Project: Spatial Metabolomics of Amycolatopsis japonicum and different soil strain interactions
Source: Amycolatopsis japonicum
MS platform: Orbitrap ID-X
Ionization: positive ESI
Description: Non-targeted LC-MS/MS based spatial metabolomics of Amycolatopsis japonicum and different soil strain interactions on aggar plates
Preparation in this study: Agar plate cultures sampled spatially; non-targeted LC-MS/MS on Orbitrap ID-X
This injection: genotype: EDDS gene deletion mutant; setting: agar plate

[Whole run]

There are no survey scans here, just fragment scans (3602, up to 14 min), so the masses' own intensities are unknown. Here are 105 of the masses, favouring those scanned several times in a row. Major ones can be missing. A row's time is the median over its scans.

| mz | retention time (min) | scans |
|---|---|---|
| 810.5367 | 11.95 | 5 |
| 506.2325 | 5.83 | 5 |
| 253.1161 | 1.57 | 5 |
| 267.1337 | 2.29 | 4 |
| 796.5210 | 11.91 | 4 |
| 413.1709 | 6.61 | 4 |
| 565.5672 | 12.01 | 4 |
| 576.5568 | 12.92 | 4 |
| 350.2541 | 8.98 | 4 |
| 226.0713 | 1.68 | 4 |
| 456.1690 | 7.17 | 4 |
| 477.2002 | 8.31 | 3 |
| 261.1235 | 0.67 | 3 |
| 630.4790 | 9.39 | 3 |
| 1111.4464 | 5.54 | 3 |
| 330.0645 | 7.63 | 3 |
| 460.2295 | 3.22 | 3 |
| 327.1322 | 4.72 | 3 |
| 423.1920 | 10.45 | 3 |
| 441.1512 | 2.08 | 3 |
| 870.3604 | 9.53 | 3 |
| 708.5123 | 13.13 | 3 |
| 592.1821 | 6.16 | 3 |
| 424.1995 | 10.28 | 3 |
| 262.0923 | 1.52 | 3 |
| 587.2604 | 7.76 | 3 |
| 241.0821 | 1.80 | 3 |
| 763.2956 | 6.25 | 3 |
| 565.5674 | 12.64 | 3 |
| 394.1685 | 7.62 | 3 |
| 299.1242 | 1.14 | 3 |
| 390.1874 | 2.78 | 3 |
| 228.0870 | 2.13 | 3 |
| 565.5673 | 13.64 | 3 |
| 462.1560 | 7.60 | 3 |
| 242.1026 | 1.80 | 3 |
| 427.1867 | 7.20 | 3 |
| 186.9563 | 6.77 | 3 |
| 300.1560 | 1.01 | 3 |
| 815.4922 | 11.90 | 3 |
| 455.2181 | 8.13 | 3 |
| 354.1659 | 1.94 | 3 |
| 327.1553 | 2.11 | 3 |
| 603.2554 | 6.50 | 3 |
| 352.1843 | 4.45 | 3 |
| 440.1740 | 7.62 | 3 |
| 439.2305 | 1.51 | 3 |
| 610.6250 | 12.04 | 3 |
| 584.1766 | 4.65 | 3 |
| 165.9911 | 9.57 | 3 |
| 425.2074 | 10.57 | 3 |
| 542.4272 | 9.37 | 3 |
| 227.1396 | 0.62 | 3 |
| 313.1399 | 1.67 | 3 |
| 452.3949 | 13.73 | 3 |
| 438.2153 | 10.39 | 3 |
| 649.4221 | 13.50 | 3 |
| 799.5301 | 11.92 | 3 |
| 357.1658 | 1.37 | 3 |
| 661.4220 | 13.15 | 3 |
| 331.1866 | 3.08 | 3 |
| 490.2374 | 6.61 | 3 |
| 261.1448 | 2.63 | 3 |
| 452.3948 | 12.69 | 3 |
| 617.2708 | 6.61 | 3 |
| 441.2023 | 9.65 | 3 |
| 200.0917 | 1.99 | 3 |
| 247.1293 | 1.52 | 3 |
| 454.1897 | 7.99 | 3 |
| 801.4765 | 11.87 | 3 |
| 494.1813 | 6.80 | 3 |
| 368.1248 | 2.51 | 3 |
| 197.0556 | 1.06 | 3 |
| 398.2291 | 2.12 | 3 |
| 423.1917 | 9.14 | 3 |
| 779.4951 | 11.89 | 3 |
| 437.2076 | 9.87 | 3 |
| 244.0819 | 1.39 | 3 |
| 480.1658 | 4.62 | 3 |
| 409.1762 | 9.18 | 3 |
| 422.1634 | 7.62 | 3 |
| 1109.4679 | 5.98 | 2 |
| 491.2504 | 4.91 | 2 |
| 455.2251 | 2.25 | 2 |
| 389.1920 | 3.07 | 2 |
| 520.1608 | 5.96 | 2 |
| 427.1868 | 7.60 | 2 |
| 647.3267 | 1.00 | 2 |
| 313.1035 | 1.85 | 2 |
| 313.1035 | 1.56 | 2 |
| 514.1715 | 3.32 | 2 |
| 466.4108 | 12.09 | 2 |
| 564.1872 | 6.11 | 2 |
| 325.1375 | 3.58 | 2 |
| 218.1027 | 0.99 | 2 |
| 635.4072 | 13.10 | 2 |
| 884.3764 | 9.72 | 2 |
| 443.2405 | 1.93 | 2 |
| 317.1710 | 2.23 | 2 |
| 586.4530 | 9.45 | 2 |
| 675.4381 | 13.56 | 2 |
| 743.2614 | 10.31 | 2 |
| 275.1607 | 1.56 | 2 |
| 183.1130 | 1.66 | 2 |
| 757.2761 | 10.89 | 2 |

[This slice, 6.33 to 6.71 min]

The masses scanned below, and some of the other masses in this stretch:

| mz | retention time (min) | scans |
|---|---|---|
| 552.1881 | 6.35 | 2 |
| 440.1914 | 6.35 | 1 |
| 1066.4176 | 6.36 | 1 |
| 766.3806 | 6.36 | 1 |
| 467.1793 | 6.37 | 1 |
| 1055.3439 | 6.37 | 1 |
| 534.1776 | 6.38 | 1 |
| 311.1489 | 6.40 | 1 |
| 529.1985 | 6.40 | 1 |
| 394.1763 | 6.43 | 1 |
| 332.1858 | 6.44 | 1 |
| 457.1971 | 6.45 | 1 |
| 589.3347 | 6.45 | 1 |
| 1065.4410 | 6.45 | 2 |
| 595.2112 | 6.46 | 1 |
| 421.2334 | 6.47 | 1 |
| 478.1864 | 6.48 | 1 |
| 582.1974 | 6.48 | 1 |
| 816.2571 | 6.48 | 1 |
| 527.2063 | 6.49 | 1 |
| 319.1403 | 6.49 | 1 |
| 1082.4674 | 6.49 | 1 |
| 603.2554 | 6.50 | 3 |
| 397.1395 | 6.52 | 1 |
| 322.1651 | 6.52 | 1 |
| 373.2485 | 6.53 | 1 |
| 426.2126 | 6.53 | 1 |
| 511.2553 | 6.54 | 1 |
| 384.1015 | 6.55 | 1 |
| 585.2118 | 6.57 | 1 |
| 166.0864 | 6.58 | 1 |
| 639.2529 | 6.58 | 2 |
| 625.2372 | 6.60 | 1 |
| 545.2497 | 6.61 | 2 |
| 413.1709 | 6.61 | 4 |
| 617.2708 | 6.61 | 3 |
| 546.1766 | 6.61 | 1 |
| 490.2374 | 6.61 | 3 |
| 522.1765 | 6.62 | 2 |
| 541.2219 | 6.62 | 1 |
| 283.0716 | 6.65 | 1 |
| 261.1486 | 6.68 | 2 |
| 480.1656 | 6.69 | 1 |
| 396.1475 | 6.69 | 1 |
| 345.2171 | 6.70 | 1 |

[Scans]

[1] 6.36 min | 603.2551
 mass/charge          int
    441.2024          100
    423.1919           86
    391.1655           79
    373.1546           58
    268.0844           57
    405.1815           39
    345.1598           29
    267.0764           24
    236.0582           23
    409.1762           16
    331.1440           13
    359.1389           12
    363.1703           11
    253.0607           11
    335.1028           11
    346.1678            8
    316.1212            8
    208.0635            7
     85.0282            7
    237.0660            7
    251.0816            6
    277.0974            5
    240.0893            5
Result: C30H39N2O11+; most likely C30H38N2O11 as [M+H]+. No structure assigned. Estimated probability 1.00.
Fragment ions: m/z 85.0282 C4H5O2+ | m/z 236.0582 C14H8N2O2+• | m/z 237.0660 C14H9N2O2+ | m/z 251.0816 C15H11N2O2+ | m/z 253.0607 C14H9N2O3+ | m/z 267.0764 C15H11N2O3+ | m/z 268.0844 C15H12N2O3+• | m/z 277.0974 C17H13N2O2+ | m/z 331.1440 C21H19N2O2+ | m/z 335.1028 C19H15N2O4+ | m/z 345.1598 C22H21N2O2+ | m/z 363.1703 C22H23N2O3+ | m/z 391.1655 C23H23N2O4+ | m/z 405.1815 C24H25N2O4+ | m/z 409.1762 C23H25N2O5+ | m/z 423.1919 C24H27N2O5+ | m/z 441.2024 C24H29N2O6+

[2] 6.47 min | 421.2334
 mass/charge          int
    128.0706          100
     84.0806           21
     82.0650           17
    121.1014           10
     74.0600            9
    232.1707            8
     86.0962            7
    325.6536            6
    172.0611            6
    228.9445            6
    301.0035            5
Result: C22H33N2O6+; most likely C22H32N2O6 as [M+H]+. No structure assigned. Estimated probability 0.73.
Fragment ions: m/z 74.0600 C3H8NO+ | m/z 82.0650 C5H8N+ | m/z 84.0806 C5H10N+ | m/z 86.0962 C5H12N+ | m/z 121.1014 C9H13+ | m/z 128.0706 C6H10NO2+ | m/z 172.0611 C7H10NO4+
Chance of each structure for C22H32N2O6 [M+H]+: 11% CCOC(=O)N(C(Cc1ccccc1)C(=O)O)C1CCCCN1C(=O)OC(C)(C)C | 89% none of these

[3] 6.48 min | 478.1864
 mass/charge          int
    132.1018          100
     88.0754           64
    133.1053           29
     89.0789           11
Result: Ion formula probably C27H28NO7+. Estimated probability 0.57. Likely class: Angucyclines.
Fragment ions: m/z 88.0754 C4H10NO+ | m/z 132.1018 C6H14NO2+
Chance of each structure for C27H27NO7 [M+H]+: 26% Mayamycin, CNC1CC(c2c(O)c3c(c4c(O)cc(C)cc24)C(=O)c2cccc(O)c2C3=O)OC(C)C1CO | 7% Cc1cc2cc(O)c3c(c2c(O)c1C1CC(N(C)C)C(O)C(C)O1)C(=O)c1cccc(O)c1C3=O | 67% none of these

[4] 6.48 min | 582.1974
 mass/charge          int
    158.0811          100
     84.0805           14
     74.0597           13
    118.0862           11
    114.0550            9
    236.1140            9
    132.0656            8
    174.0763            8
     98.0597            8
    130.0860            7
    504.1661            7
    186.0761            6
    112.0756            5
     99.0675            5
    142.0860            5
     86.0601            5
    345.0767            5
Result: Formula candidates: C30H32NO11+ 0.82. Assuming C30H32NO11+: assigned ions: 504.1661 C28H26NO8+, 345.0767 C21H13O5+, 186.0761 C8H12NO4+, 174.0763 C7H12NO4+, 158.0811 C7H12NO3+, 142.0860 C7H12NO2+, 132.0656 C5H10NO3+, 130.0860 C6H12NO2+, 118.0862 C5H12NO2+, 114.0550 C5H8NO2+, 112.0756 C6H10NO+, 98.0597 C5H8NO+, 86.0601 C4H8NO+, 84.0805 C5H10N+, 74.0597 C3H8NO+. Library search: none.

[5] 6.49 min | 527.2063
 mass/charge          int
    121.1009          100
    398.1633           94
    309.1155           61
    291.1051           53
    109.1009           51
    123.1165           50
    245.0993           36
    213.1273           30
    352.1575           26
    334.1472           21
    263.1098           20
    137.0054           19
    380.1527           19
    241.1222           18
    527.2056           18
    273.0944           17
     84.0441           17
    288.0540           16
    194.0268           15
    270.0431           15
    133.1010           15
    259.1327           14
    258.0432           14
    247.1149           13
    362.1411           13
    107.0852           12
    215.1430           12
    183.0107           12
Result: Losses from the precursor: C5H7NO3 to 398.1633. Low-mass fragments fit 133.1010 C10H13+, 123.1165 C9H15+, 121.1009 C9H13+, 109.1009 C8H13+, 107.0852 C8H11+, 84.0441 C4H6NO+. Possible markers: 84.0441 (glutamate or glutamine fragment). Formula candidates: C24H35N2O9S+ 0.43. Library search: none.

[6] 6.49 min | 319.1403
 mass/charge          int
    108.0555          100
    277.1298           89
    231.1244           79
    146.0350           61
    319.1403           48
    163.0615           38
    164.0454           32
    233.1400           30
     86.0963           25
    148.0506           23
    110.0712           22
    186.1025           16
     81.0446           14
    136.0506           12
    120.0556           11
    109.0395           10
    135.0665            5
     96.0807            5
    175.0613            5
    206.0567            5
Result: C15H19N4O4+; most likely C15H18N4O4 as [M+H]+. No structure assigned. Estimated probability 0.85.
Fragment ions: m/z 81.0446 C4H5N2+ | m/z 86.0963 C5H12N+ | m/z 96.0807 C6H10N+ | m/z 108.0555 C5H6N3+ | m/z 109.0395 C5H5N2O+ | m/z 110.0712 C5H8N3+ | m/z 120.0556 C6H6N3+ | m/z 135.0665 C6H7N4+ | m/z 136.0506 C6H6N3O+ | m/z 146.0350 C7H4N3O+ | m/z 148.0506 C7H6N3O+ | m/z 163.0615 C7H7N4O+ | m/z 164.0454 C7H6N3O2+ | m/z 175.0613 C8H7N4O+ | m/z 186.1025 C11H12N3+ | m/z 206.0567 C9H8N3O3+ | m/z 231.1244 C12H15N4O+ | m/z 233.1400 C12H17N4O+ | m/z 277.1298 C13H17N4O3+ | m/z 319.1403 precursor

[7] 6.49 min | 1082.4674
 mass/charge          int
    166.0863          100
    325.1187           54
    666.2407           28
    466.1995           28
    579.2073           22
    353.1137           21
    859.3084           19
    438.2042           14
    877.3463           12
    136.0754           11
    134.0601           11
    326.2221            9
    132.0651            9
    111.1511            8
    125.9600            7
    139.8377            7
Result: Low-mass fragments fit 166.0863 C9H12NO2+, 136.0754 C8H10NO+, 132.0651 C5H10NO3+. Formula: undetermined. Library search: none.

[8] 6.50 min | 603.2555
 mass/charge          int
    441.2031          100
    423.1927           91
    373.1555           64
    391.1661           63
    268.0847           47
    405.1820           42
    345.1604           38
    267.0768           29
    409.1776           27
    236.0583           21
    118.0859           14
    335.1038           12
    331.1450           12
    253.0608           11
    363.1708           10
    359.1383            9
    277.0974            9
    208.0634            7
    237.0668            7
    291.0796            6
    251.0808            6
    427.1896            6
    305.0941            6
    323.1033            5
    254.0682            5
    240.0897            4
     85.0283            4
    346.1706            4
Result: C30H39N2O11+; most likely C30H38N2O11 as [M+H]+. No structure assigned. Estimated probability 1.00.
Fragment ions: m/z 85.0283 C4H5O2+ | m/z 118.0859 C5H12NO2+ | m/z 236.0583 C14H8N2O2+• | m/z 237.0668 C14H9N2O2+ | m/z 251.0808 C15H11N2O2+ | m/z 253.0608 C14H9N2O3+ | m/z 267.0768 C15H11N2O3+ | m/z 268.0847 C15H12N2O3+• | m/z 277.0974 C17H13N2O2+ | m/z 323.1033 C18H15N2O4+ | m/z 331.1450 C21H19N2O2+ | m/z 345.1604 C22H21N2O2+ | m/z 346.1706 C12H28NO10+ | m/z 363.1708 C22H23N2O3+ | m/z 391.1661 C23H23N2O4+ | m/z 405.1820 C24H25N2O4+ | m/z 423.1927 C24H27N2O5+ | m/z 427.1896 C28H27O4+ | m/z 441.2031 C24H29N2O6+

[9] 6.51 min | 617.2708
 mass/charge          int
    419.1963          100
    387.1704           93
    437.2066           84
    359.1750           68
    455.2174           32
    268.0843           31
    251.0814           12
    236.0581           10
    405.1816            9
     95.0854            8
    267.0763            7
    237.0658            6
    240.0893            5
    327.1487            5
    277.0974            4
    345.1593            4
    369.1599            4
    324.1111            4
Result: C31H41N2O11+; most likely C31H40N2O11 as [M+H]+. No structure assigned. This scan alone may not settle the call. Estimated probability 0.92.
Fragment ions: m/z 95.0854 C7H11+ | m/z 237.0658 C14H9N2O2+ | m/z 251.0814 C15H11N2O2+ | m/z 267.0763 C15H11N2O3+ | m/z 268.0843 C15H12N2O3+• | m/z 277.0974 C17H13N2O2+ | m/z 327.1487 C22H19N2O+ | m/z 345.1593 C22H21N2O2+ | m/z 359.1750 C23H23N2O2+ | m/z 405.1816 C24H25N2O4+ | m/z 419.1963 C25H27N2O4+ | m/z 437.2066 C25H29N2O5+ | m/z 455.2174 C25H31N2O6+

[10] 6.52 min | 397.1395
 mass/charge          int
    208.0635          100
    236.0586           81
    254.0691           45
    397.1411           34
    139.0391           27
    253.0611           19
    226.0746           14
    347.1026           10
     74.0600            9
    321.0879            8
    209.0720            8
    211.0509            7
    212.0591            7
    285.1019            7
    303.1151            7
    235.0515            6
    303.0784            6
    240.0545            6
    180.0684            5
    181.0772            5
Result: Low-mass fragments fit 139.0391 C7H7O3+, 74.0600 C3H8NO+. Formula: undetermined. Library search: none.

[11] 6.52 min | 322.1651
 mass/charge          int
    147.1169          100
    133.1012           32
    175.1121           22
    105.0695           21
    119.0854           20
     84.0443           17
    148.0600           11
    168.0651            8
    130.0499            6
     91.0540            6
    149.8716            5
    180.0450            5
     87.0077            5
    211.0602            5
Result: Composition C17H24NO5+; not identified further. Estimated probability 0.99. Likely class: Carboxylic acids and derivatives.
Fragment ions: m/z 84.0443 C4H6NO+ | m/z 87.0077 C3H3O3+ | m/z 91.0540 C7H7+ | m/z 105.0695 C8H9+ | m/z 119.0854 C9H11+ | m/z 130.0499 C5H8NO3+ | m/z 133.1012 C10H13+ | m/z 147.1169 C11H15+ | m/z 148.0600 C5H10NO4+ | m/z 168.0651 C8H10NO3+ | m/z 175.1121 C12H15O+ | m/z 211.0602 C10H11O5+

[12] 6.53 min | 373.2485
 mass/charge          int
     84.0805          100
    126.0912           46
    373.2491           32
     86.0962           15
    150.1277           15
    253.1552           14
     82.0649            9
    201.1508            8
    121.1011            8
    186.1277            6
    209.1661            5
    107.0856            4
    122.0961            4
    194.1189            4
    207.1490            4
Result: C22H33N2O3+; most likely C22H32N2O3 as [M+H]+. No structure assigned. Estimated probability 0.72.
Fragment ions: m/z 82.0649 C5H8N+ | m/z 84.0805 C5H10N+ | m/z 86.0962 C5H12N+ | m/z 107.0856 C8H11+ | m/z 121.1011 C9H13+ | m/z 122.0961 C8H12N+ | m/z 126.0912 C7H12NO+ | m/z 150.1277 C10H16N+ | m/z 186.1277 C13H16N+ | m/z 207.1490 C12H19N2O+ | m/z 253.1552 C13H21N2O3+ | m/z 373.2491 precursor

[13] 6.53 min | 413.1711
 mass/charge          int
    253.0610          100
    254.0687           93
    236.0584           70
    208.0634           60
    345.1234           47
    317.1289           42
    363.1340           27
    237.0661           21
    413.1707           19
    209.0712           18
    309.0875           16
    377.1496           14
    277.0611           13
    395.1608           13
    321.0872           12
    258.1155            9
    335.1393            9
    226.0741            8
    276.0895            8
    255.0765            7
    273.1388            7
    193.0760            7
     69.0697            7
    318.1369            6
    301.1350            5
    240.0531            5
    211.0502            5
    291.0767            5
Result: C22H25N2O6+; most likely C22H24N2O6 as [M+H]+. No structure assigned. Estimated probability 0.99. Likely class: Diazanaphthalenes.
Fragment ions: m/z 69.0697 C5H9+ | m/z 193.0760 C13H9N2+ | m/z 208.0634 C13H8N2O+• | m/z 209.0712 C13H9N2O+ | m/z 211.0502 C12H7N2O2+ | m/z 236.0584 C14H8N2O2+• | m/z 237.0661 C14H9N2O2+ | m/z 253.0610 C14H9N2O3+ | m/z 254.0687 C14H10N2O3+• | m/z 255.0765 C14H11N2O3+ | m/z 273.1388 C19H17N2+ | m/z 309.0875 C17H13N2O4+ | m/z 317.1289 C20H17N2O2+ | m/z 335.1393 C20H19N2O3+ | m/z 345.1234 C21H17N2O3+ | m/z 363.1340 C21H19N2O4+ | m/z 377.1496 C22H21N2O4+ | m/z 395.1608 C22H23N2O5+ | m/z 413.1707 precursor

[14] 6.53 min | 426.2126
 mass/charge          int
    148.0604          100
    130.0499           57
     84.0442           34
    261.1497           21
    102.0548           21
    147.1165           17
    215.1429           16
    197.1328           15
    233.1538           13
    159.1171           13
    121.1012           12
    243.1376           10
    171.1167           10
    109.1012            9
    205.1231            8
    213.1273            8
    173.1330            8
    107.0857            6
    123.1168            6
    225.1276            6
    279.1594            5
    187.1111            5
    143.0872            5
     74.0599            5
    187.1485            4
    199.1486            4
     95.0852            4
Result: C21H32NO8+; most likely C21H31NO8 as [M+H]+. No structure assigned. Estimated probability 0.84.
Fragment ions: m/z 74.0599 C3H8NO+ | m/z 84.0442 C4H6NO+ | m/z 95.0852 C7H11+ | m/z 102.0548 C4H8NO2+ | m/z 107.0857 C8H11+ | m/z 109.1012 C8H13+ | m/z 121.1012 C9H13+ | m/z 123.1168 C9H15+ | m/z 130.0499 C5H8NO3+ | m/z 147.1165 C11H15+ | m/z 148.0604 C5H10NO4+ | m/z 159.1171 C12H15+ | m/z 171.1167 C13H15+ | m/z 173.1330 C13H17+ | m/z 187.1111 C13H15O+ | m/z 187.1485 C14H19+ | m/z 197.1328 C15H17+ | m/z 199.1486 C15H19+ | m/z 205.1231 C13H17O2+ | m/z 213.1273 C15H17O+ | m/z 215.1429 C15H19O+ | m/z 225.1276 C16H17O+ | m/z 233.1538 C15H21O2+ | m/z 243.1376 C16H19O2+ | m/z 279.1594 C16H23O4+

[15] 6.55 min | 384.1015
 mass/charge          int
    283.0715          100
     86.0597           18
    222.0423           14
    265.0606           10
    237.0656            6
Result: Formula candidates: C19H18N3O4S+ 0.88. If right, neutral C19H17N3O4S, [M+H]+. Assuming C19H18N3O4S+: fragment formulas: 283.0715 C15H11N2O4+, 265.0606 C15H9N2O3+, 237.0656 C14H9N2O2+, 86.0597 C4H8NO+. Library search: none.

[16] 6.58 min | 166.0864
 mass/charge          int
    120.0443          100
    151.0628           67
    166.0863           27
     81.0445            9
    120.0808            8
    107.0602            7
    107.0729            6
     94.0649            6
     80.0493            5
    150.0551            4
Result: C9H12NO2+; most likely C9H11NO2 as [M+H]+. No structure assigned. Estimated probability 0.99. Likely class: Benzene and substituted derivatives.
Fragment ions: m/z 80.0493 C5H6N+ | m/z 94.0649 C6H8N+ | m/z 120.0443 C7H6NO+ | m/z 120.0808 C8H10N+ | m/z 150.0551 C8H8NO2+ | m/z 151.0628 C8H9NO2+• | m/z 166.0863 precursor
Chance of each structure for C9H11NO2 [M+H]+: 10% 4-(Dimethylamino)benzoic acid, CN(C)c1ccc(C(=O)O)cc1 | 5% methyl 4-(methylamino)benzoate, CNc1ccc(C(=O)OC)cc1 | 85% none of these

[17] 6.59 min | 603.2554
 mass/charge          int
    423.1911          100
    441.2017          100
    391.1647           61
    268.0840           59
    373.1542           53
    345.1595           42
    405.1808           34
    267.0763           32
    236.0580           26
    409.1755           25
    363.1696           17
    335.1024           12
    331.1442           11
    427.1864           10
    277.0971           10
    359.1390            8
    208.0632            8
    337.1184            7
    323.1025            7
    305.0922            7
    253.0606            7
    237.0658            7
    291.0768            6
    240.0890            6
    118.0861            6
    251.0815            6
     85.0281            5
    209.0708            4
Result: C30H39N2O11+; most likely C30H38N2O11 as [M+H]+. No structure assigned. Estimated probability 0.99.
Fragment ions: m/z 85.0281 C4H5O2+ | m/z 118.0861 C5H12NO2+ | m/z 209.0708 C13H9N2O+ | m/z 236.0580 C14H8N2O2+• | m/z 237.0658 C14H9N2O2+ | m/z 251.0815 C15H11N2O2+ | m/z 253.0606 C14H9N2O3+ | m/z 267.0763 C15H11N2O3+ | m/z 268.0840 C15H12N2O3+• | m/z 277.0971 C17H13N2O2+ | m/z 291.0768 C17H11N2O3+ | m/z 305.0922 C18H13N2O3+ | m/z 323.1025 C18H15N2O4+ | m/z 331.1442 C21H19N2O2+ | m/z 335.1024 C19H15N2O4+ | m/z 337.1184 C19H17N2O4+ | m/z 345.1595 C22H21N2O2+ | m/z 363.1696 C22H23N2O3+ | m/z 391.1647 C23H23N2O4+ | m/z 405.1808 C24H25N2O4+ | m/z 409.1755 C23H25N2O5+ | m/z 423.1911 C24H27N2O5+ | m/z 427.1864 C23H27N2O6+ | m/z 441.2017 C24H29N2O6+

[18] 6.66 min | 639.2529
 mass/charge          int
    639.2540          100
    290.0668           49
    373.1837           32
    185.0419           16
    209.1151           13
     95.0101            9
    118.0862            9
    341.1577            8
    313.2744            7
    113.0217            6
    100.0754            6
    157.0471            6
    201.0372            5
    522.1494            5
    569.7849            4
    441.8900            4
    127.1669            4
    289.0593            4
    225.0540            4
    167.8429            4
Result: Appears at about the same time as scan 9, and together they fit one molecule, C31H40N2O11, as [M+H]+ there and [M+Na]+ here. The ion is then C31H40N2NaO11+.
Fragment ions: m/z 95.0101 C3H4NaO2+ | m/z 100.0754 C5H10NO+ | m/z 113.0217 C3H6NaO3+ | m/z 118.0862 C5H12NO2+ | m/z 157.0471 C5H10NaO4+ | m/z 185.0419 C6H10NaO5+ | m/z 201.0372 C6H10NaO6+ | m/z 209.1151 C10H18NaO3+ | m/z 225.0540 C14H9O3+ | m/z 289.0593 C15H10N2NaO3+ | m/z 290.0668 C14H12NO6+ | m/z 341.1577 C15H26NaO7+ | m/z 373.1837 C16H30NaO8+ | m/z 639.2540 precursor

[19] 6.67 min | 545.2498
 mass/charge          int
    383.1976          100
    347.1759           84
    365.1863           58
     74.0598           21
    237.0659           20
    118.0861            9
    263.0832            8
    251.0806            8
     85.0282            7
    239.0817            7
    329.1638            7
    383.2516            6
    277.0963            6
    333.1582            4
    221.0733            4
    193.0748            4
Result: C28H37N2O9+; most likely C28H36N2O9 as [M+H]+. No structure assigned. Estimated probability 0.84.
Fragment ions: m/z 74.0598 C3H8NO+ | m/z 85.0282 C4H5O2+ | m/z 118.0861 C5H12NO2+ | m/z 237.0659 C14H9N2O2+ | m/z 239.0817 C14H11N2O2+ | m/z 251.0806 C15H11N2O2+ | m/z 277.0963 C17H13N2O2+ | m/z 347.1759 C22H23N2O2+ | m/z 365.1863 C22H25N2O3+ | m/z 383.1976 C22H27N2O4+

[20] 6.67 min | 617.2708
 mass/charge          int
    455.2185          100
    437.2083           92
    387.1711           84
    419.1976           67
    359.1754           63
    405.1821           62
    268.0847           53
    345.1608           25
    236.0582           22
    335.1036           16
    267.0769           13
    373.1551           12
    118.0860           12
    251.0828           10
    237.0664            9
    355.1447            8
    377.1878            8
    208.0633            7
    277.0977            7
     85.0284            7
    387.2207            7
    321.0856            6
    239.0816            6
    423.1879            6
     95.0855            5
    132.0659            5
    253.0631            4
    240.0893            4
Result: C31H41N2O11+; most likely C31H40N2O11 as [M+H]+. No structure assigned. Estimated probability 0.99.
Fragment ions: m/z 85.0284 C4H5O2+ | m/z 95.0855 C7H11+ | m/z 118.0860 C5H12NO2+ | m/z 132.0659 C5H10NO3+ | m/z 236.0582 C14H8N2O2+• | m/z 237.0664 C14H9N2O2+ | m/z 239.0816 C14H11N2O2+ | m/z 267.0769 C15H11N2O3+ | m/z 268.0847 C15H12N2O3+• | m/z 277.0977 C17H13N2O2+ | m/z 335.1036 C19H15N2O4+ | m/z 345.1608 C22H21N2O2+ | m/z 359.1754 C23H23N2O2+ | m/z 405.1821 C24H25N2O4+ | m/z 419.1976 C25H27N2O4+ | m/z 437.2083 C25H29N2O5+ | m/z 455.2185 C25H31N2O6+

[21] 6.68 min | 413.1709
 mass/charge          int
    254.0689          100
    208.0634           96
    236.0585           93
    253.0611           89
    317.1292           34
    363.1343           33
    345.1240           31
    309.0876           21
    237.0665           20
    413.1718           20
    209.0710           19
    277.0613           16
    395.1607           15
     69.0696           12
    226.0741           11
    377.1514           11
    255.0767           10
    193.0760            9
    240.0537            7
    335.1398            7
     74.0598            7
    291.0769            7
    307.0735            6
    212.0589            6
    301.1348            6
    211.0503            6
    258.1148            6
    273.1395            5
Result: C22H25N2O6+; most likely C22H24N2O6 as [M+H]+. No structure assigned. Estimated probability 0.99. Likely class: Diazanaphthalenes.
Fragment ions: m/z 69.0696 C5H9+ | m/z 74.0598 C3H8NO+ | m/z 193.0760 C13H9N2+ | m/z 208.0634 C13H8N2O+• | m/z 209.0710 C13H9N2O+ | m/z 211.0503 C12H7N2O2+ | m/z 226.0741 C13H10N2O2+• | m/z 236.0585 C14H8N2O2+• | m/z 237.0665 C14H9N2O2+ | m/z 253.0611 C14H9N2O3+ | m/z 254.0689 C14H10N2O3+• | m/z 255.0767 C14H11N2O3+ | m/z 273.1395 C19H17N2+ | m/z 309.0876 C17H13N2O4+ | m/z 317.1292 C20H17N2O2+ | m/z 335.1398 C20H19N2O3+ | m/z 345.1240 C21H17N2O3+ | m/z 363.1343 C21H19N2O4+ | m/z 395.1607 C22H23N2O5+ | m/z 413.1718 precursor

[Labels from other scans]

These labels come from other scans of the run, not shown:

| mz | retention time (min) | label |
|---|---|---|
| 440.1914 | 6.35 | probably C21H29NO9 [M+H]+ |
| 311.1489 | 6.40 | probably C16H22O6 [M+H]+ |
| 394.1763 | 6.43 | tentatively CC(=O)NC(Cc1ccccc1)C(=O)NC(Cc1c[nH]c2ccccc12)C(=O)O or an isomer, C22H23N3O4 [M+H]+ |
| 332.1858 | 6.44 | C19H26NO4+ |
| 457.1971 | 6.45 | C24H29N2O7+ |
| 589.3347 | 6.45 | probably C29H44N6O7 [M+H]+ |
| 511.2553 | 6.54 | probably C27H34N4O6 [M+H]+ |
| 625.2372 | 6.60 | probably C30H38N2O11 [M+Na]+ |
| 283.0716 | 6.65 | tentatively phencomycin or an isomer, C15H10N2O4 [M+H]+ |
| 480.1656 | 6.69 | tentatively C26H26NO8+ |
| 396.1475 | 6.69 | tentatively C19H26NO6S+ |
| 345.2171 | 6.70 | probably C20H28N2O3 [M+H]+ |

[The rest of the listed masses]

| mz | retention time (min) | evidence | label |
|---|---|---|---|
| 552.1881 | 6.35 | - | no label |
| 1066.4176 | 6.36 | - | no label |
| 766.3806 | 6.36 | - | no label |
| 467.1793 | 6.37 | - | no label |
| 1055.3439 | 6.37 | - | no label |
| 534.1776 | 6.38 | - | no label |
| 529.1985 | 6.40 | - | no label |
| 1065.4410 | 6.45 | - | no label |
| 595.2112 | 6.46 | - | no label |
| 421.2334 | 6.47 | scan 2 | probably C22H32N2O6 [M+H]+ |
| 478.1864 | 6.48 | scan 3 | tentatively C27H28NO7+ |
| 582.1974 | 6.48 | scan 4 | no label |
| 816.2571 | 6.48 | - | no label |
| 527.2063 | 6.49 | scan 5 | no label |
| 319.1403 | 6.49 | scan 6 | probably C15H18N4O4 [M+H]+ |
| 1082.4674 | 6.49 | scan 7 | no label |
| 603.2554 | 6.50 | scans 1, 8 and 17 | probably C30H38N2O11 [M+H]+ |
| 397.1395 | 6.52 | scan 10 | no label |
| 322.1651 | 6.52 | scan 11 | C17H24NO5+ |
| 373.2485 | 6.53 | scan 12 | probably C22H32N2O3 [M+H]+ |
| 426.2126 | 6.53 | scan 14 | probably C21H31NO8 [M+H]+ |
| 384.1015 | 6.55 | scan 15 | no label |
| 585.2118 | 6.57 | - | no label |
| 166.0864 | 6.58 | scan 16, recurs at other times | probably C9H11NO2 [M+H]+ (perhaps background, or a peak's tail) |
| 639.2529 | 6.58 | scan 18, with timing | probably [M+Na]+ of the molecule that gives 617.2708 (C31H40N2O11) |
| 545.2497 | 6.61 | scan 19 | probably C28H36N2O9 [M+H]+ |
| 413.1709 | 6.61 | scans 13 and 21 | probably C22H24N2O6 [M+H]+ |
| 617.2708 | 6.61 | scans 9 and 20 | probably C31H40N2O11 [M+H]+ |
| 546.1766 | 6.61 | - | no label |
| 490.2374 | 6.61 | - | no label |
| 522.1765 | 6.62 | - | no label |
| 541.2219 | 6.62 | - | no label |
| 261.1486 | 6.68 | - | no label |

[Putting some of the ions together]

- At 6.61 min, 2 masses probably come from one molecule, C31H40N2O11: 617.2708 [M+H]+ and 639.2529 [M+Na]+.